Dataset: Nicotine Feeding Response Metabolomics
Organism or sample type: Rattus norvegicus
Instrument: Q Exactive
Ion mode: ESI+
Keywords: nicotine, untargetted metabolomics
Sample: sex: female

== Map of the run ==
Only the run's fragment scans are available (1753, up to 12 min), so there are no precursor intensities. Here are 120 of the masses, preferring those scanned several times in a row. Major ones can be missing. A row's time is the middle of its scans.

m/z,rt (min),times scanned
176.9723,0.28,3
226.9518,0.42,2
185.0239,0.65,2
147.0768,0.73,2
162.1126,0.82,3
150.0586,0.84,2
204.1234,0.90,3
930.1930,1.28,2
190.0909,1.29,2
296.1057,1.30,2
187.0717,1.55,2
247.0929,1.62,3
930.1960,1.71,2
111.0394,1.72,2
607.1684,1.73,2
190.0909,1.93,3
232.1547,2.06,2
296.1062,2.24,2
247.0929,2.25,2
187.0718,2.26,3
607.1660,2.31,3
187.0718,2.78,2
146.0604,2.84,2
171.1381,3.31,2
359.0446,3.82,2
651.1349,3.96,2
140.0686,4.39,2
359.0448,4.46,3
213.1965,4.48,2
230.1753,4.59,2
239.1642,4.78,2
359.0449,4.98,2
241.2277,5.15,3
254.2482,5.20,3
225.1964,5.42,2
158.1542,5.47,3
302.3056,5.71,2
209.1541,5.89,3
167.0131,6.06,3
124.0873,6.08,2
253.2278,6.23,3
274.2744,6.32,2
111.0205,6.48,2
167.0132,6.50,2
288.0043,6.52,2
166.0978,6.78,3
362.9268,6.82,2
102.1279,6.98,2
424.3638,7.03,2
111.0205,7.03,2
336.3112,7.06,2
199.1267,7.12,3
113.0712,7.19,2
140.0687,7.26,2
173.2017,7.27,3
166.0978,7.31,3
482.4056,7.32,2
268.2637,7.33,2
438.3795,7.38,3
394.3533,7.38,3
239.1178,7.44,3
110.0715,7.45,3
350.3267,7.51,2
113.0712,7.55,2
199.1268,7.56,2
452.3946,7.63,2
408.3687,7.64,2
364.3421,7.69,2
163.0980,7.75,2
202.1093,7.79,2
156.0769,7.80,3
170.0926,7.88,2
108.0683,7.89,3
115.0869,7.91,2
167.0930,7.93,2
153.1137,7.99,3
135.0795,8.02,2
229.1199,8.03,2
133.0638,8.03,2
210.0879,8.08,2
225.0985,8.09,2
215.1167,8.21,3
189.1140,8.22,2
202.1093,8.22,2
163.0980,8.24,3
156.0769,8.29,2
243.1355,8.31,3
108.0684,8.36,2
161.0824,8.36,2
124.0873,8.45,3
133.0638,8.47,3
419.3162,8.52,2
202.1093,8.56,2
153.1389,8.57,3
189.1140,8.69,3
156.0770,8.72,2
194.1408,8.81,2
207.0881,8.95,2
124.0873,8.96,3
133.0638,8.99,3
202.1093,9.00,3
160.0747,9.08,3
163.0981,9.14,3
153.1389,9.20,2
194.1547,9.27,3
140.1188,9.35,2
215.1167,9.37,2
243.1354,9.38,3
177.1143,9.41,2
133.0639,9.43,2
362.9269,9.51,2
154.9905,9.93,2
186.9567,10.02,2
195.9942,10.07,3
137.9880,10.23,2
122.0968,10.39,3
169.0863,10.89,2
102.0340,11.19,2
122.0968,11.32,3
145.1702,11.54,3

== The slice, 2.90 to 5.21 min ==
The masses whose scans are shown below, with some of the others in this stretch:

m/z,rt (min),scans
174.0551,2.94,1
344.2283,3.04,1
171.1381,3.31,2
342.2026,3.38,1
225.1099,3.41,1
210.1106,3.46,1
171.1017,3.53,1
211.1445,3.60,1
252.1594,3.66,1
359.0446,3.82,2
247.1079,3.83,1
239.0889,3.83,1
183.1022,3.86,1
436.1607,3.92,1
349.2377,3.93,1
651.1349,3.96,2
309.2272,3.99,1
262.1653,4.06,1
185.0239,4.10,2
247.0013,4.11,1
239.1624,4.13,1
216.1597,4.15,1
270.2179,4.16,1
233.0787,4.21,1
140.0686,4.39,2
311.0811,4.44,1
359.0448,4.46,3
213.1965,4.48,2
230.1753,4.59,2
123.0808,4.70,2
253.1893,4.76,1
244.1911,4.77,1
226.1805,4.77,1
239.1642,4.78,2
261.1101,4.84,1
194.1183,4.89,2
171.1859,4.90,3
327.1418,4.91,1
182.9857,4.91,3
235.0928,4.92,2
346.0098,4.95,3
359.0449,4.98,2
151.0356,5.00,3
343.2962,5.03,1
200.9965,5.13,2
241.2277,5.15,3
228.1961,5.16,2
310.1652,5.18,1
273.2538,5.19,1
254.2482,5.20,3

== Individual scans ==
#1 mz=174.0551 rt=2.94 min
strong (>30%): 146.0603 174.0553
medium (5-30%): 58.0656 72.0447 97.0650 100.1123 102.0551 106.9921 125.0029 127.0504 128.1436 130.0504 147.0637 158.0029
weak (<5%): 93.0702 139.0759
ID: C10H8NO2+; most likely C10H7NO2 as [M+H]+. No structure assigned. Confidence 0.90.
Peaks: m/z 174.0553 C10H8NO2+ precursor; m/z 146.0603 C9H8NO+
Chance of each structure for C10H7NO2 [M+H]+: 2-quinolinecarboxylic acid, O=C(O)c1ccc2ccccc2n1, p=0.39; none of these, p=0.61

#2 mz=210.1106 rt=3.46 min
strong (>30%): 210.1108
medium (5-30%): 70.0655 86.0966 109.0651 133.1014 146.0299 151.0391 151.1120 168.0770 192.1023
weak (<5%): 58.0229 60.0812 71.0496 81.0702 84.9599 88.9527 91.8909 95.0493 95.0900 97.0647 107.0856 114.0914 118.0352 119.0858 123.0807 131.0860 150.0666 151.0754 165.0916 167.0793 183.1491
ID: The ion is C9H17NNaO3+. Another ion of the same compound would help confirm this. Confidence 0.96.
Peaks: m/z 210.1108 C9H17NNaO3+ precursor; m/z 151.0754 C9H11O2+; m/z 123.0807 C8H11O+; m/z 119.0858 C9H11+; m/z 114.0914 C6H12NO+; m/z 109.0651 C7H9O+; m/z 107.0856 C8H11+; m/z 97.0647 C6H9O+; m/z 95.0493 C6H7O+; m/z 86.0966 C5H12N+; m/z 81.0702 C6H9+; m/z 71.0496 C4H7O+; m/z 70.0655 C4H8N+; m/z 60.0812 C3H10N+

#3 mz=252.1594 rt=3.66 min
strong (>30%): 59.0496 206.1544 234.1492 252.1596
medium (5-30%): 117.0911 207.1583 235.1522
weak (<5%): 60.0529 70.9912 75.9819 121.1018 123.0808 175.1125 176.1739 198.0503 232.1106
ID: C14H22NO3+; most likely C14H21NO3 as [M+H]+. No structure assigned. Confidence 0.85.
Peaks: m/z 252.1596 C14H22NO3+ precursor; m/z 234.1492 C14H20NO2+; m/z 206.1544 C13H20NO+; m/z 175.1125 C12H15O+; m/z 123.0808 C8H11O+; m/z 121.1018 C9H13+; m/z 117.0911 C6H13O2+; m/z 59.0496 C3H7O+
Chance of each structure for C14H21NO3 [M+H]+: CC(C)CC(NCCc1ccc(O)cc1)C(=O)O, p=0.10; 8-(5-hydroxy-6-methyl-2-pyridinyl)octanoic acid, Cc1nc(CCCCCCCC(=O)O)ccc1O, p=0.06; 2-[(2-hydroxy-2-phenylethyl)amino]-4-methylpentanoic acid, CC(C)CC(NCC(O)c1ccccc1)C(=O)O, p=0.05; none of these, p=0.79

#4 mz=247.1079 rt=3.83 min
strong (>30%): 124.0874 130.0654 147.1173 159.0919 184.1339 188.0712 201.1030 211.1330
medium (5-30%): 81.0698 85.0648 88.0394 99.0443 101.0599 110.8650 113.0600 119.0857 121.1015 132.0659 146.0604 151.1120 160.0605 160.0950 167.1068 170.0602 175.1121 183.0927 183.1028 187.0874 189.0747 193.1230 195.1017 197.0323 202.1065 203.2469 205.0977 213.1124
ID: C13H15N2O3+; most likely C13H14N2O3 as [M+H]+. No structure assigned. Confidence 0.99.
Peaks: m/z 205.0977 C11H13N2O2+; m/z 201.1030 C12H13N2O+; m/z 188.0712 C11H10NO2+; m/z 187.0874 C11H11N2O+; m/z 183.0927 C12H11N2+; m/z 175.1121 C12H15O+; m/z 170.0602 C11H8NO+; m/z 159.0919 C10H11N2+; m/z 151.1120 C10H15O+; m/z 147.1173 C11H15+; m/z 146.0604 C9H8NO+; m/z 132.0659 C5H10NO3+; m/z 130.0654 C9H8N+; m/z 121.1015 C9H13+; m/z 119.0857 C9H11+; m/z 113.0600 C6H9O2+; m/z 101.0599 C5H9O2+; m/z 99.0443 C5H7O2+; m/z 88.0394 C3H6NO2+; m/z 85.0648 C5H9O+; m/z 81.0698 C6H9+
Chance of each structure for C13H14N2O3 [M+H]+: N-Acetyltryptophan, CC(=O)NC(Cc1c[nH]c2ccccc12)C(=O)O, p=0.17; none of these, p=0.83

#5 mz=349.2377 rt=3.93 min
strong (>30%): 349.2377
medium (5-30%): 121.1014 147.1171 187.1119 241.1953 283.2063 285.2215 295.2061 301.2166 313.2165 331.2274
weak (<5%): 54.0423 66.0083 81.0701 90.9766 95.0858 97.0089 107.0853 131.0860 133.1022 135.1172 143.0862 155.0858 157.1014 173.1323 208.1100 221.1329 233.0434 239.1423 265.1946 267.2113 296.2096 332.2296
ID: The ion is C21H33O4+. Confidence 1.00.
Peaks: m/z 349.2377 C21H33O4+ precursor; m/z 331.2274 C21H31O3+; m/z 313.2165 C21H29O2+; m/z 301.2166 C20H29O2+; m/z 295.2061 C21H27O+; m/z 285.2215 C20H29O+; m/z 283.2063 C20H27O+; m/z 267.2113 C20H27+; m/z 265.1946 C20H25+; m/z 241.1953 C18H25+; m/z 208.1100 C12H16O3+•; m/z 187.1119 C13H15O+; m/z 173.1323 C13H17+; m/z 157.1014 C12H13+; m/z 155.0858 C12H11+; m/z 147.1171 C11H15+; m/z 143.0862 C11H11+; m/z 135.1172 C10H15+; m/z 133.1022 C10H13+; m/z 131.0860 C10H11+; m/z 121.1014 C9H13+; m/z 107.0853 C8H11+; m/z 95.0858 C7H11+; m/z 81.0701 C6H9+

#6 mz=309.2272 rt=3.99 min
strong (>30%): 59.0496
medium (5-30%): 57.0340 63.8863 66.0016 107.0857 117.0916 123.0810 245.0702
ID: C15H33O6+; most likely C15H32O6 as [M+H]+. No structure assigned. Confidence 0.98.
Peaks: m/z 123.0810 C8H11O+; m/z 117.0916 C6H13O2+; m/z 107.0857 C8H11+; m/z 59.0496 C3H7O+; m/z 57.0340 C3H5O+
Chance of each structure for C15H32O6 [M+H]+: PPG (5), CC(O)COC(C)COC(C)COC(C)COC(C)CO, p=0.28; CC(O)COCC(C)OC(C)COCC(C)OC(C)CO, p=0.08; CC(O)COC(C)COCC(C)OCC(C)OCC(C)O, p=0.04; OCCCOCCCOCCCOCCCOCCCO, p=0.03; none of these, p=0.57

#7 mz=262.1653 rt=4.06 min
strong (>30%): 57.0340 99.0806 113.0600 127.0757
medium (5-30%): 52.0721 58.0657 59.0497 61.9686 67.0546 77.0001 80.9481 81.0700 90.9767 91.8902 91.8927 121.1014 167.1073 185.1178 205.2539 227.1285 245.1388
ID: C12H24NO5+; most likely C12H20O5 as [M+NH4]+. No structure assigned. Confidence 0.92.
Peaks: m/z 245.1388 C12H21O5+; m/z 227.1285 C12H19O4+; m/z 185.1178 C10H17O3+; m/z 167.1073 C10H15O2+; m/z 127.0757 C7H11O2+; m/z 121.1014 C9H13+; m/z 113.0600 C6H9O2+; m/z 99.0806 C6H11O+; m/z 81.0700 C6H9+; m/z 67.0546 C5H7+; m/z 59.0497 C3H7O+; m/z 57.0340 C3H5O+

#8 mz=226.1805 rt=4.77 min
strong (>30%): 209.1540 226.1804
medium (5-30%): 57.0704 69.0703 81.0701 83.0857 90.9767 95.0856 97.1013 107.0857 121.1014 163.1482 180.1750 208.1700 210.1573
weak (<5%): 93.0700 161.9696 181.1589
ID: The ion is C13H24NO2+. Confidence 0.98.
Peaks: m/z 226.1804 C13H24NO2+ precursor; m/z 209.1540 C13H21O2+; m/z 208.1700 C13H22NO+; m/z 181.1589 C12H21O+; m/z 180.1750 C12H22N+; m/z 163.1482 C12H19+; m/z 121.1014 C9H13+; m/z 107.0857 C8H11+; m/z 97.1013 C7H13+; m/z 95.0856 C7H11+; m/z 93.0700 C7H9+; m/z 83.0857 C6H11+; m/z 81.0701 C6H9+; m/z 69.0703 C5H9+; m/z 57.0704 C4H9+

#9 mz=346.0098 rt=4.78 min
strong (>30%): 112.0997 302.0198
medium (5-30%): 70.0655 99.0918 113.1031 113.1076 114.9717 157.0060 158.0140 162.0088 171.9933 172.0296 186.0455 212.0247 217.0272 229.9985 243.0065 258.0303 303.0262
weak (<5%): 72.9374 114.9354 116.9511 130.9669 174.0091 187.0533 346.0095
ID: Mass differences fit CO2 to 302.0198. Small ions: 113.1076 C6H13N2+, 99.0918 C5H11N2+, 70.0655 C4H8N+. Formula: undetermined. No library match.

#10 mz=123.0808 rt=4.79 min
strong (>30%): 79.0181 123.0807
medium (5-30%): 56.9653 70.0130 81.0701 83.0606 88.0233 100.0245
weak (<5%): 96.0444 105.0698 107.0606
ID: C8H11O+; most likely C8H10O as [M+H]+. No structure assigned.

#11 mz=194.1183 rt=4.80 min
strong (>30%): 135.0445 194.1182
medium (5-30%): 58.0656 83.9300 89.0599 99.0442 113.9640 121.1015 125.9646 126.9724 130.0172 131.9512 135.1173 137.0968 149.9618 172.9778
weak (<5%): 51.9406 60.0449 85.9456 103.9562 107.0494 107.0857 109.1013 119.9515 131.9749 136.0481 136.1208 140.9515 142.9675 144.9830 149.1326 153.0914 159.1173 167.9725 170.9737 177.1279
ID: C11H16NO2+; most likely C11H15NO2 as [M+H]+. No structure assigned. A better scan would help confirm this. Confidence 0.78.
Peaks: m/z 194.1182 C11H16NO2+ precursor; m/z 153.0914 C9H13O2+; m/z 137.0968 C9H13O+; m/z 135.1173 C10H15+; m/z 135.0445 C8H7O2+; m/z 121.1015 C9H13+; m/z 109.1013 C8H13+; m/z 107.0857 C8H11+; m/z 107.0494 C7H7O+; m/z 99.0442 C5H7O2+; m/z 60.0449 C2H6NO+; m/z 58.0656 C3H8N+

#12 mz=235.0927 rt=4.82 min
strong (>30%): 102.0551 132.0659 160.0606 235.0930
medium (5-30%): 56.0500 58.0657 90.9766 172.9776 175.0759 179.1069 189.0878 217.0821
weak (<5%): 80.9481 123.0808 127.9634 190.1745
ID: Tentatively Ethylenediaminetriacetic acid, O=C(O)CNCCN(CC(=O)O)CC(=O)O (C8H14N2O6, [M+H]+). Confidence 0.69.
Peaks: m/z 235.0930 C8H15N2O6+ precursor; m/z 217.0821 C8H13N2O5+; m/z 189.0878 C7H13N2O4+; m/z 160.0606 C6H10NO4+; m/z 132.0659 C5H10NO3+; m/z 102.0551 C4H8NO2+; m/z 58.0657 C3H8N+; m/z 56.0500 C3H6N+
Chance of each structure for C8H14N2O6 [M+H]+: Ethylenediaminetriacetic acid, O=C(O)CNCCN(CC(=O)O)CC(=O)O, p=0.69; none of these, p=0.31

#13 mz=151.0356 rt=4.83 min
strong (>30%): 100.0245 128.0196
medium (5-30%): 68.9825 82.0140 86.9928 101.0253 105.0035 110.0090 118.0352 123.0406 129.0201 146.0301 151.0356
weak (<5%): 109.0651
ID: Probably not a sample metabolite as such: magnesium adduct ion, MgC5H7N2O2+. Confidence 0.79.

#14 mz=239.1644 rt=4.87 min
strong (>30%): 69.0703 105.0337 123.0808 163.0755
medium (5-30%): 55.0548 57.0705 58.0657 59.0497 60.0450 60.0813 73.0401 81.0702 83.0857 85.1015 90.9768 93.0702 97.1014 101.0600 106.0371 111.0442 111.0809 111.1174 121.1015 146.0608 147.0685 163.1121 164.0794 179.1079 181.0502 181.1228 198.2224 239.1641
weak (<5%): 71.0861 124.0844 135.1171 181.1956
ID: Best ion formula, uncertain: C14H23O3+. Confidence 0.55.
Peaks: m/z 239.1641 C14H23O3+ precursor; m/z 181.1228 C11H17O2+; m/z 179.1079 C11H15O2+; m/z 163.1121 C11H15O+; m/z 135.1171 C10H15+; m/z 123.0808 C8H11O+; m/z 121.1015 C9H13+; m/z 111.1174 C8H15+; m/z 111.0809 C7H11O+; m/z 111.0442 C6H7O2+; m/z 105.0337 C7H5O+; m/z 101.0600 C5H9O2+; m/z 97.1014 C7H13+; m/z 93.0702 C7H9+; m/z 85.1015 C6H13+; m/z 83.0857 C6H11+; m/z 81.0702 C6H9+; m/z 71.0861 C5H11+; m/z 69.0703 C5H9+; m/z 59.0497 C3H7O+; m/z 57.0705 C4H9+; m/z 55.0548 C4H7+
Chance of each structure for C14H22O3 [M+H]+: 3-(5-methyl-2-propan-2-ylcyclohexyl)oxy-3H-furan-2-one, CC1CCC(C(C)C)C(OC2C=COC2=O)C1, p=0.04; C=CC1C2COC(C)(C)OC2CC(=O)C1(C)C, p=0.04; 2-[(3S,4R)-4-methyl-2-oxo-3-(3-oxobutyl)cyclohexyl]propanal, CC(=O)CCC1C(=O)C(C(C)C=O)CCC1C, p=0.03; none of these, p=0.89

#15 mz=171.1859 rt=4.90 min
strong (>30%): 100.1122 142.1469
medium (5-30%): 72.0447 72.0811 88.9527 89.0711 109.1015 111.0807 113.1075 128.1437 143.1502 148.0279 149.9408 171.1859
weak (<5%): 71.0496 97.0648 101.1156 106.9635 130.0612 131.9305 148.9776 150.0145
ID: C10H23N2+; most likely C10H22N2 as [M+H]+. No structure assigned. Confidence 0.87.
Peaks: m/z 171.1859 C10H23N2+ precursor; m/z 128.1437 C8H18N+; m/z 113.1075 C6H13N2+; m/z 100.1122 C6H14N+; m/z 72.0811 C4H10N+
Chance of each structure for C10H22N2 [M+H]+: N,N,N',N'-tetraethylethene-1,2-diamine, CCN(C=CN(CC)CC)CC, p=0.15; none of these, p=0.85

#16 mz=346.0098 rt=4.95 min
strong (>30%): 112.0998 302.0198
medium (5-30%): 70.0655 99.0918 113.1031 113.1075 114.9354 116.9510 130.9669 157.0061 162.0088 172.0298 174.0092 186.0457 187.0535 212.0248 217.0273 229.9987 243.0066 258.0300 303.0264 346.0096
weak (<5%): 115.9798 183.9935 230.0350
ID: Mass differences fit CO2 to 302.0198. Small ions: 113.1075 C6H13N2+, 99.0918 C5H11N2+, 70.0655 C4H8N+. Formula: undetermined. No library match.

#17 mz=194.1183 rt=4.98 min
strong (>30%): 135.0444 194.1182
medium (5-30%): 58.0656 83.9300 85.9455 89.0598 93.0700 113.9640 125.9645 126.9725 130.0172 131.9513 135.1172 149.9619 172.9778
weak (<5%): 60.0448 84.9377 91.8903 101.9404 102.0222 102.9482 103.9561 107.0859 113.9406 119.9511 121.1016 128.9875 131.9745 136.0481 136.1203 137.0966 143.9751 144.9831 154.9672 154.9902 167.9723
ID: C11H16NO2+; most likely C11H15NO2 as [M+H]+. No structure assigned. A better scan would help confirm this. Confidence 0.72.
Peaks: m/z 194.1182 C11H16NO2+ precursor; m/z 137.0966 C9H13O+; m/z 135.1172 C10H15+; m/z 135.0444 C8H7O2+; m/z 121.1016 C9H13+; m/z 107.0859 C8H11+; m/z 93.0700 C7H9+; m/z 60.0448 C2H6NO+; m/z 58.0656 C3H8N+

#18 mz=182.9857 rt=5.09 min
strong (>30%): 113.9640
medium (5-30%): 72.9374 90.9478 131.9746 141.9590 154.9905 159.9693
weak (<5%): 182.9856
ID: Likely inorganic or metal-containing ion. Confidence 0.80.

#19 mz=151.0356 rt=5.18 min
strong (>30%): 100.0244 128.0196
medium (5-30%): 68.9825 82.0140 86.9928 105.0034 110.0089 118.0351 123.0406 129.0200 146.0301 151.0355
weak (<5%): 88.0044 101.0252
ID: Probably not a sample metabolite as such: magnesium adduct ion, MgC5H7N2O2+. Confidence 0.79.

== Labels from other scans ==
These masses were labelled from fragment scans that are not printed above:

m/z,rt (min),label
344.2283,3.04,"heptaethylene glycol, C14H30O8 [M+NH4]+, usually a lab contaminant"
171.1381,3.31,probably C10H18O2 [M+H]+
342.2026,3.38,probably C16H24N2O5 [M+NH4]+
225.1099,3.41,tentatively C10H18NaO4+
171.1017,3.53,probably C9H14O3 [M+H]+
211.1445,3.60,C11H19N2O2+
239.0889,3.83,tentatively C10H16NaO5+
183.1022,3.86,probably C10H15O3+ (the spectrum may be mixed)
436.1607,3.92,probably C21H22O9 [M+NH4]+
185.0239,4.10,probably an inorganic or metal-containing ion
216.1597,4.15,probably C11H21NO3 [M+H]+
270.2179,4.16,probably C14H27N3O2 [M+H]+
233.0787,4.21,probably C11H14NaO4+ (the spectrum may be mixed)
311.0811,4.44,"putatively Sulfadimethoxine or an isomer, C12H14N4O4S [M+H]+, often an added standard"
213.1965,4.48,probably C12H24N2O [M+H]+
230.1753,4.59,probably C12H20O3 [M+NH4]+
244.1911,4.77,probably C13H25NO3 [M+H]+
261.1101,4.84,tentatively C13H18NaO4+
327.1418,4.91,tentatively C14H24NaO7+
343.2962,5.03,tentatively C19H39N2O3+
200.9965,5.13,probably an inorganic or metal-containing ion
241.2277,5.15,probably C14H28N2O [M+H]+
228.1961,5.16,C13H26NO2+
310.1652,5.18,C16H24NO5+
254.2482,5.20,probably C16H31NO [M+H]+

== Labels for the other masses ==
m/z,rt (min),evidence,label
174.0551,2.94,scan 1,probably C10H7NO2 [M+H]+
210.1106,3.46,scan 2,probably C9H17NNaO3+
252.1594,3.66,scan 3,probably C14H21NO3 [M+H]+
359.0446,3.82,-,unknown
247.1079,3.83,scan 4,probably C13H14N2O3 [M+H]+
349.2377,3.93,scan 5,C21H33O4+
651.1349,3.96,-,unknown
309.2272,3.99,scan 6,probably C15H32O6 [M+H]+
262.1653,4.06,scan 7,probably C12H20O5 [M+NH4]+
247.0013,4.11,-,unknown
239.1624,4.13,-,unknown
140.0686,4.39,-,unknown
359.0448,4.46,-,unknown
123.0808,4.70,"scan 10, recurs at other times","probably C8H10O [M+H]+ (perhaps background, or a peak's tail)"
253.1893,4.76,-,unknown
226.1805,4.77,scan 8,C13H24NO2+
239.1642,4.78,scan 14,tentatively C14H23O3+
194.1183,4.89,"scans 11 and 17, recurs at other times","probably C11H15NO2 [M+H]+ (perhaps background, or a peak's tail)"
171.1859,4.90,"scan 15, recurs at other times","probably C10H22N2 [M+H]+ (perhaps background, or a peak's tail)"
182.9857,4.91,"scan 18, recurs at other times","probably an inorganic or metal-containing ion (perhaps background, or a peak's tail)"
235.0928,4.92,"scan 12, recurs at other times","tentatively Ethylenediaminetriacetic acid, C8H14N2O6 [M+H]+ (perhaps background, or a peak's tail)"
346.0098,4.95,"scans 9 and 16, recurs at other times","unknown (perhaps background, or a peak's tail)"
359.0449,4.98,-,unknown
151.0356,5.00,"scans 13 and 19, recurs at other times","probably a magnesium adduct ion (perhaps background, or a peak's tail)"
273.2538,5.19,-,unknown